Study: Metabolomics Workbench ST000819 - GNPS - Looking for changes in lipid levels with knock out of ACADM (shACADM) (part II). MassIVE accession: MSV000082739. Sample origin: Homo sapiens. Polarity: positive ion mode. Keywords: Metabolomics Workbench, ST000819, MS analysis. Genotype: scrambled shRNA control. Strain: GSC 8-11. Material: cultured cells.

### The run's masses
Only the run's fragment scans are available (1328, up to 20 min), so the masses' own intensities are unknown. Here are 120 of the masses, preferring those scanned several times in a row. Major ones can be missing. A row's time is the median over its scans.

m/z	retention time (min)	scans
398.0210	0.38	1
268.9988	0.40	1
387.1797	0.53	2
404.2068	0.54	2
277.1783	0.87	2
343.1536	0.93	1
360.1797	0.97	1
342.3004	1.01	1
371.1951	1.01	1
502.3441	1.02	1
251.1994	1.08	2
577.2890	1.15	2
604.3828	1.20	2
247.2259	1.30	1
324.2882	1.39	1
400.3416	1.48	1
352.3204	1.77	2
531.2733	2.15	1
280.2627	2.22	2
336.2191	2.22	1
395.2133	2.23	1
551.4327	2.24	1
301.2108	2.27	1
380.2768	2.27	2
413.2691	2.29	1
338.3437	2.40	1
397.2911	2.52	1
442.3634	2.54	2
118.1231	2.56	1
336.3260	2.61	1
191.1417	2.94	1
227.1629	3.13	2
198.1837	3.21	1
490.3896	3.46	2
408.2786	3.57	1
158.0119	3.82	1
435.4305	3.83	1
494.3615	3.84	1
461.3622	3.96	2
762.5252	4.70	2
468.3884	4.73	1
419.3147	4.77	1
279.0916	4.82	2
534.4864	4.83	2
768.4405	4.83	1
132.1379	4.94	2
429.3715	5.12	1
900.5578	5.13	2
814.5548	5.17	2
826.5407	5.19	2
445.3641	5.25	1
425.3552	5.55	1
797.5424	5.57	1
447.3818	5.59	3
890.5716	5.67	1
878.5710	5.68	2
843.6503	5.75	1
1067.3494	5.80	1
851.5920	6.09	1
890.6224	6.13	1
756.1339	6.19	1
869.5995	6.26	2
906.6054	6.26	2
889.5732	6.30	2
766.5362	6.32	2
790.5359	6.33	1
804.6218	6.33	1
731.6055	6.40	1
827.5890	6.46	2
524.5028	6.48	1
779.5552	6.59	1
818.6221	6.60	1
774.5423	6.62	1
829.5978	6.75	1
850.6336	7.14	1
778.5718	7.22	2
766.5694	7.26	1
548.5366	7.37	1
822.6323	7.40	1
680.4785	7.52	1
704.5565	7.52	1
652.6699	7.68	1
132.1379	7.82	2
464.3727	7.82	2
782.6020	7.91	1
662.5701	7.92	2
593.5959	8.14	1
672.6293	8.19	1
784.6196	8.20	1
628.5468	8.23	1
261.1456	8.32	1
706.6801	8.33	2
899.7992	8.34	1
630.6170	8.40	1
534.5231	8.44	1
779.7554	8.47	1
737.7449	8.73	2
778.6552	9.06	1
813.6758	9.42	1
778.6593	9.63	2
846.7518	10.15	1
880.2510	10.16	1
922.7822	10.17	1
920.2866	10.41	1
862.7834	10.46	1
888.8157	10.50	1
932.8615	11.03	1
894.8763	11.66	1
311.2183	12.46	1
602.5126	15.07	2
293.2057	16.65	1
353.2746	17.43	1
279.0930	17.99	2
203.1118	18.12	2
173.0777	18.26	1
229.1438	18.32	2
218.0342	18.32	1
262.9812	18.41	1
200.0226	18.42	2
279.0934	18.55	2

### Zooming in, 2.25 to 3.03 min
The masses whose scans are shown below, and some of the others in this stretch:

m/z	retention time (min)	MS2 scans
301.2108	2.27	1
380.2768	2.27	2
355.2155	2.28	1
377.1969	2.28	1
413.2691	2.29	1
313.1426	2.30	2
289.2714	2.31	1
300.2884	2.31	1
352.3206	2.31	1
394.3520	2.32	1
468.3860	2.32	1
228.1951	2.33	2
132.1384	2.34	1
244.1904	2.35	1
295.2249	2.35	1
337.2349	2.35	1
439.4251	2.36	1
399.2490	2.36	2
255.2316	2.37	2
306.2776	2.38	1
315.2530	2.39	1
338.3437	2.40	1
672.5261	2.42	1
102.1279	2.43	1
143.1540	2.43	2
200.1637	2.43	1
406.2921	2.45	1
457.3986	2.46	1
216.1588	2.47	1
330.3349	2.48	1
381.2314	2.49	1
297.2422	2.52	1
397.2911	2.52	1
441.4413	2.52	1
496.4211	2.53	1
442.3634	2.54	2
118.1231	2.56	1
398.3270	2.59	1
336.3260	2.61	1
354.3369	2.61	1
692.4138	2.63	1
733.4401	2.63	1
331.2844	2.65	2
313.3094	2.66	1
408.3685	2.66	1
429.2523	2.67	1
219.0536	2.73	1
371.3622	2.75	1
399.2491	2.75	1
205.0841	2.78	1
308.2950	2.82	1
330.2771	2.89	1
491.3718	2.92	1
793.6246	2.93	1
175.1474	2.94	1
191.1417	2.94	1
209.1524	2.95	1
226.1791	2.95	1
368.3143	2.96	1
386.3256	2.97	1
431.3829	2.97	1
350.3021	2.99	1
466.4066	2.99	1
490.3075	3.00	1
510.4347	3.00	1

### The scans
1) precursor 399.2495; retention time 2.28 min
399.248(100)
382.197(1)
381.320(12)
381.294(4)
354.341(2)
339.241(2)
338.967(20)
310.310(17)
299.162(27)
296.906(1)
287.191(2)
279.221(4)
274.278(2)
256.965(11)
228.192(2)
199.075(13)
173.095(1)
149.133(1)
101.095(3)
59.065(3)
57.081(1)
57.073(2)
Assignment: Fragment formulas: 299.162 C12H28O6P+, 173.095 C12H13O+, 149.133 C11H17+, 101.095 C6H13O+. [M+H]+ of C18H39O7P; probably Tri(butoxyethyl)phosphate, CCCCOCCOP(=O)(OCCOCCCC)OCCOCCCC or a near isomer.

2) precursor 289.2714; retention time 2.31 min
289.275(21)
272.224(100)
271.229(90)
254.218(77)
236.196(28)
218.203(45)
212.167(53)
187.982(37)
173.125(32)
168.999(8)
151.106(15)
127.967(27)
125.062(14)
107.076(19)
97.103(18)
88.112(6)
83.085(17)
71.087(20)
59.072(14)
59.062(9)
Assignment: By mass alone: 88.112 C5H14N+, 83.085 C6H11+.

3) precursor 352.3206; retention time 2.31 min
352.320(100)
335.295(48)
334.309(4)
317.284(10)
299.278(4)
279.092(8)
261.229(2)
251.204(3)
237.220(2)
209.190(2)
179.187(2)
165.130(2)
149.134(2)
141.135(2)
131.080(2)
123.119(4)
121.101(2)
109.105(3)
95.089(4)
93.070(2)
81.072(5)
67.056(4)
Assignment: Assigned product ions: 335.295 C22H39O2+, 317.284 C22H37O+. Composition C22H42NO2+; not identified further. (p = 0.98)

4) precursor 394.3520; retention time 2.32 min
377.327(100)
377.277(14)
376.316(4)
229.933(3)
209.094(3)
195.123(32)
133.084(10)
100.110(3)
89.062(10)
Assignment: Ion C21H48NO5+, likely [M+NH4]+ of C21H44O5; structure open. (p = 0.91). Class: Organooxygen compounds.
Candidates for C21H44O5 [M+NH4]+, with the chance of each: 26% 2-[2-[2-(2-tridecoxyethoxy)ethoxy]ethoxy]ethanol, CCCCCCCCCCCCCOCCOCCOCCOCCO; 3% 2-[2-[2-[2-(11-methyldodecoxy)ethoxy]ethoxy]ethoxy]ethanol, CC(C)CCCCCCCCCCOCCOCCOCCOCCO; 71% not listed

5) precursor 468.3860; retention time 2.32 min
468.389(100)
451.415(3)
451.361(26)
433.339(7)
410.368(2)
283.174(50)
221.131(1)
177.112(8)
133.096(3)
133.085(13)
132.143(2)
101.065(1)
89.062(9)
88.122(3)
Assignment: Assigned ions: 451.361 C24H51O7+, 283.174 C12H27O7+. Ion C24H54NO7+, likely [M+NH4]+ of C24H50O7; structure open. (p = 0.96). Class: Organooxygen compounds.
Candidates for C24H50O7 [M+NH4]+, with the chance of each: 45% Hexaethylene glycol monododecyl ether, CCCCCCCCCCCCOCCOCCOCCOCCOCCOCCO; 4% CCCCCCCCCCC(C)OCCOCCOCCOCCOCCOCCO (in silico); 3% CCCCCCCC(CCCC)OCCOCCOCCOCCOCCOCCO; 48% not listed

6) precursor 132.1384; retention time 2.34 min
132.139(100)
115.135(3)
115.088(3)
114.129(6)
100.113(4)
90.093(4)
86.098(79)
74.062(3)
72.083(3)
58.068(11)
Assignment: Ion C7H18NO+, likely [M+H]+ of C7H17NO; structure open. (p = 0.92) Class: Organonitrogen compounds.

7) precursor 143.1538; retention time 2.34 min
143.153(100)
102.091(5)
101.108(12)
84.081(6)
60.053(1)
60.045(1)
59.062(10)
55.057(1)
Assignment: Mass differences fit C3H6 to 101.108, C3H9N to 84.081. Ion C8H19N2+, likely [M+H]+ of C8H18N2; structure open. (p = 0.87). Class: Organonitrogen compounds.
Candidates for C8H18N2 [M+H]+, with the chance of each: 6% N,N'-di(propan-2-yl)ethene-1,2-diamine, CC(C)NC=CNC(C)C; 6% N,N'-di(propan-2-yl)ethanimidamide, CC(=NC(C)C)NC(C)C; 88% not listed

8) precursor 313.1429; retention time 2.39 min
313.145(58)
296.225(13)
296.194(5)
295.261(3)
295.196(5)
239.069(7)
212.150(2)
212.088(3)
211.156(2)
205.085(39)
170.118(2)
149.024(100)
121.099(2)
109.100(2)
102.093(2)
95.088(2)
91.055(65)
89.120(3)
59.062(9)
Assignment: Assigned ions: 239.069 C15H11O3+, 205.085 C12H13O3+, 149.024 C8H5O3+, 91.055 C7H7+. [M+H]+ of C19H20O4; probably Benzyl butyl phthalate, CCCCOC(=O)c1ccccc1C(=O)OCc1ccccc1 or a near isomer. (p = 0.79). Class: Benzene and substituted derivatives.
Candidates for C19H20O4 [M+H]+, with the chance of each: 44% Benzyl butyl phthalate, CCCCOC(=O)c1ccccc1C(=O)OCc1ccccc1; 56% not listed

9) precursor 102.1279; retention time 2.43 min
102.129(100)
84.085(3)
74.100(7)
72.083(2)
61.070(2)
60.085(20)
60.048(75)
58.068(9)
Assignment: Best ion formula, uncertain: C6H16N+.

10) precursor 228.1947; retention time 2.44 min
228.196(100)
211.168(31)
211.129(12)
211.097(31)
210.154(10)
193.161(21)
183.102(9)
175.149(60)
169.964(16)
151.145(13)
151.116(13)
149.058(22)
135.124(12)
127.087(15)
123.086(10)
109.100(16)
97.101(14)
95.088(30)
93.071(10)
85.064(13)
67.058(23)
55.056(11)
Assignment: Mass differences fit NH3 to 211.168. Ion C13H26NO2+, likely [M+H]+ of C13H25NO2; structure open.

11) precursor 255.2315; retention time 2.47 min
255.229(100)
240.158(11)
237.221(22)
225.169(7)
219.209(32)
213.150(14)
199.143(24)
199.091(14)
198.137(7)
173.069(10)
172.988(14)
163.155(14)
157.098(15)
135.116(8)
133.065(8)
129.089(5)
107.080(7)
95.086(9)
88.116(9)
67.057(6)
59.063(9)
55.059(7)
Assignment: Mass differences fit H2O to 237.221, 2 H2O to 219.209. Fragment formulas: 237.221 C16H29O+, 219.209 C16H27+. Composition C16H31O2+; not identified further.

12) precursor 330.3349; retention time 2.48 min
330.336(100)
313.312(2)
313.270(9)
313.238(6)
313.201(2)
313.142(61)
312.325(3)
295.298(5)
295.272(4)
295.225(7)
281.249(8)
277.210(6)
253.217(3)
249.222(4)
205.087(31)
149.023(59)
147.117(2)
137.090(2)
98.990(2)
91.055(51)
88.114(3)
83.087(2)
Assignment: Best ion formula, uncertain: C20H44NO2+.

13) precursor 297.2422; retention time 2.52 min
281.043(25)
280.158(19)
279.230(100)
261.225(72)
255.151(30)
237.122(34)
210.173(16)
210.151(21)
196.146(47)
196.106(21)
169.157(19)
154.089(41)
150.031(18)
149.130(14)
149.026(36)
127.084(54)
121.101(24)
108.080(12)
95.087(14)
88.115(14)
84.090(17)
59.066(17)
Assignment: By mass alone: 121.101 C9H13+, 95.087 C7H11+.

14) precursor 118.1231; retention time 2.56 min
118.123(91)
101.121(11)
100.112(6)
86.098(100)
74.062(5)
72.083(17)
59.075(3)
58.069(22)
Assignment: Mass differences fit CH4O to 86.098. By mass alone: 100.112 C6H14N+.

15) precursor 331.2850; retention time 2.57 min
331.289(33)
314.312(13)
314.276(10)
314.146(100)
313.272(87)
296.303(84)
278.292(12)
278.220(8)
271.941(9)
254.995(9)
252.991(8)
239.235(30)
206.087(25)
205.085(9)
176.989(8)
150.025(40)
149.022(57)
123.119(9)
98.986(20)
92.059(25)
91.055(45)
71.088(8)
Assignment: Composition C19H39O4+; not identified further.

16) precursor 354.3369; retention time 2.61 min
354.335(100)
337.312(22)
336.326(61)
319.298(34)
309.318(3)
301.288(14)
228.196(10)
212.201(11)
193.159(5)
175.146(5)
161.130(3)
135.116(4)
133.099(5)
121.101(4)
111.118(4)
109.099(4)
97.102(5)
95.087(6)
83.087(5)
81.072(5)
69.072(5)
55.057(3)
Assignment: Composition C22H44NO2+; not identified further. (p = 1.00)

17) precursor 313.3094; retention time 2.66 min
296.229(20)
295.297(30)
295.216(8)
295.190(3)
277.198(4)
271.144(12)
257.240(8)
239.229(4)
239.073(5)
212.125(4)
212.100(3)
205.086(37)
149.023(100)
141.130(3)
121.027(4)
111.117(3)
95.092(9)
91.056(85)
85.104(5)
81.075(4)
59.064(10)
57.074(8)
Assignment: Best ion formula, uncertain: C20H41O2+. Another ion of the same compound would help confirm this.

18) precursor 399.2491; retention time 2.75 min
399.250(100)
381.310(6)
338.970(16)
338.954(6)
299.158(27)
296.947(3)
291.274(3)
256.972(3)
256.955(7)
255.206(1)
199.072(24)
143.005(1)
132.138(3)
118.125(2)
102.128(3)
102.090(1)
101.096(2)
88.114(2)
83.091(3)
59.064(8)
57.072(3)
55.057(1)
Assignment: Best ion formula, uncertain: C18H40O7P+. This scan alone may not settle the call.

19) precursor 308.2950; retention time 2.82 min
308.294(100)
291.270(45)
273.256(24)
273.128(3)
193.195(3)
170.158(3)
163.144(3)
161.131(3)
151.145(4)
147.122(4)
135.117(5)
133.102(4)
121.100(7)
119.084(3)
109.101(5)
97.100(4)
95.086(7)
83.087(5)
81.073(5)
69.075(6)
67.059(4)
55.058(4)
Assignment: Assigned product ions: 291.270 C20H35O+, 273.256 C20H33+, 121.100 C9H13+, 95.086 C7H11+. Composition C20H38NO+; not identified further. (p = 0.99)

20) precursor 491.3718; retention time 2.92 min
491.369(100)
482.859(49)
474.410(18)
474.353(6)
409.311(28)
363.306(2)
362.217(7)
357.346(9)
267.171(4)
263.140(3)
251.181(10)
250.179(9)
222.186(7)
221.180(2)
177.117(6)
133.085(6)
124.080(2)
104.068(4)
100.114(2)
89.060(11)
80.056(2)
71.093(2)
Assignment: Best ion formula, uncertain: C30H51O5+.

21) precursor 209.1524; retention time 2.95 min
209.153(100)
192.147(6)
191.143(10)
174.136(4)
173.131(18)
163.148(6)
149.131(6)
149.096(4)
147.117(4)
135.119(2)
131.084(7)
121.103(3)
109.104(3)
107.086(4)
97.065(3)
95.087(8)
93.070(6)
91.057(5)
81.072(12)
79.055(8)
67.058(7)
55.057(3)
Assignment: Composition C13H21O2+; not identified further. (p = 1.00)

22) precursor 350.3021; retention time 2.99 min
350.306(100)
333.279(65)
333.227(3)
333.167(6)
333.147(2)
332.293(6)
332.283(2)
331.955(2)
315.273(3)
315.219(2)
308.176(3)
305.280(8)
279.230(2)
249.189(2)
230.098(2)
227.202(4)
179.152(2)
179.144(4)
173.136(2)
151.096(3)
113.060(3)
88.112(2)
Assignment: Mass differences fit CH3NO to 305.280. Best ion formula, uncertain: C22H40NO2+. (p = 0.80)

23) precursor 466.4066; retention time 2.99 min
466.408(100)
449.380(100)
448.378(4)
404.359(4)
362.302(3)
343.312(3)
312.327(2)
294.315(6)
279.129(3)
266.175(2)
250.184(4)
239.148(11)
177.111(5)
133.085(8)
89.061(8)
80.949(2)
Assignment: Mass differences fit NH3 to 449.380. Fragments: 449.380 C25H53O6+, 239.148 C10H23O6+. Tentatively CCCCCCCCCCCCCCCOCCOCCOCCOCCOCCO or a related isomer (C25H52O6, [M+NH4]+). (p = 0.57) Class: Organooxygen compounds.

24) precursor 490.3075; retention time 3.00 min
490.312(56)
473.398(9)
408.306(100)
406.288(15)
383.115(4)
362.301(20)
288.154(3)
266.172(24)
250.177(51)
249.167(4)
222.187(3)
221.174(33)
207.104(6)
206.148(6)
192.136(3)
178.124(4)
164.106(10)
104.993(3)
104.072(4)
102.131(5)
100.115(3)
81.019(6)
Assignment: Candidate ion formulas, none certain: C23H44N3O8+ 0.17.

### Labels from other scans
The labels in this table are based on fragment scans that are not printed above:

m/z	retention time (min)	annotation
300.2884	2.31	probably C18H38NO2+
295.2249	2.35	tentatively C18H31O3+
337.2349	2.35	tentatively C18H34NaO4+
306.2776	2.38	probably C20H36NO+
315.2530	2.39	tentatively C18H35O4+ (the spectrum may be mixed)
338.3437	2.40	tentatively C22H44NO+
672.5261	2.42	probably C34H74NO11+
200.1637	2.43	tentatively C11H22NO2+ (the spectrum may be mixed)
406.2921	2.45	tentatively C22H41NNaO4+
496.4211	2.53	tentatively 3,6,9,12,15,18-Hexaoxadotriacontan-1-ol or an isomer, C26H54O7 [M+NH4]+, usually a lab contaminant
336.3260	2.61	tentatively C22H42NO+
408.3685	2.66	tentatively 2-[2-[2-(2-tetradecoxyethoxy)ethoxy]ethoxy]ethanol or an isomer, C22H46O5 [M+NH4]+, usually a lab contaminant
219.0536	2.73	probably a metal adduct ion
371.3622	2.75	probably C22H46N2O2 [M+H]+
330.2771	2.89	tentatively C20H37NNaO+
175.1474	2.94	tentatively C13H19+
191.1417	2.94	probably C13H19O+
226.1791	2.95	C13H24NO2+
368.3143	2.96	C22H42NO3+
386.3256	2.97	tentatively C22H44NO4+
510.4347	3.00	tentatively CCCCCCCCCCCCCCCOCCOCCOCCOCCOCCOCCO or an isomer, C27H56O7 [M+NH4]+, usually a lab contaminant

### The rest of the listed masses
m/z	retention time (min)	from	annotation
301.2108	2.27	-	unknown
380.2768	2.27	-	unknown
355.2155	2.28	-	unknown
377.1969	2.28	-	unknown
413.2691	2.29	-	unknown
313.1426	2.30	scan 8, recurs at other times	likely Benzyl butyl phthalate or an isomer, C19H20O4 [M+H]+, usually a lab contaminant (perhaps background, or a peak's tail)
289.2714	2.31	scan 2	unknown
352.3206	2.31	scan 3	C22H42NO2+
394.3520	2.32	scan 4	probably C21H44O5 [M+NH4]+
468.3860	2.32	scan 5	probably C24H50O7 [M+NH4]+
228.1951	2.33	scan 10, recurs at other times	probably C13H25NO2 [M+H]+ (perhaps background, or a peak's tail)
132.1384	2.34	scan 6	probably C7H17NO [M+H]+
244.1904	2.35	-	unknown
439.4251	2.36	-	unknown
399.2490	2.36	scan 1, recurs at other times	likely Tri(butoxyethyl)phosphate or an isomer, C18H39O7P [M+H]+, usually a lab contaminant (perhaps background, or a peak's tail)
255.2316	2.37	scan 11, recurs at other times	probably C16H31O2+ (perhaps background, or a peak's tail)
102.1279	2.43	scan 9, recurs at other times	tentatively C6H16N+ (perhaps background, or a peak's tail)
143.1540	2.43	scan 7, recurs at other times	probably C8H18N2 [M+H]+ (perhaps background, or a peak's tail)
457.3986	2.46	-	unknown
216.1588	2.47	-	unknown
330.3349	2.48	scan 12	tentatively C20H44NO2+
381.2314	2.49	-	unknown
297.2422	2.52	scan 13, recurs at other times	unknown (perhaps background, or a peak's tail)
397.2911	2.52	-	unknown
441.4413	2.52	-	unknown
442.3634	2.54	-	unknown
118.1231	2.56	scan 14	unknown
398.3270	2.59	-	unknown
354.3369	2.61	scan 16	C22H44NO2+
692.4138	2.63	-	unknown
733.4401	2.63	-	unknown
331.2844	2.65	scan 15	probably C19H39O4+
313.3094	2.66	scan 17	tentatively C20H41O2+
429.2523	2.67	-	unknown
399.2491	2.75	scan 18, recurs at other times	tentatively C18H40O7P+ (perhaps background, or a peak's tail)
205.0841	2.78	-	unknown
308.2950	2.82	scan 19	C20H38NO+
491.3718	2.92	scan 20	tentatively C30H51O5+
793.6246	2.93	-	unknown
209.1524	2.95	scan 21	C13H21O2+
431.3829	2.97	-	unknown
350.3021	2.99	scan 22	tentatively C22H40NO2+
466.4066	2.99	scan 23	tentatively CCCCCCCCCCCCCCCOCCOCCOCCOCCOCCO or an isomer, C25H52O6 [M+NH4]+, usually a lab contaminant
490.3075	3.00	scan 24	unknown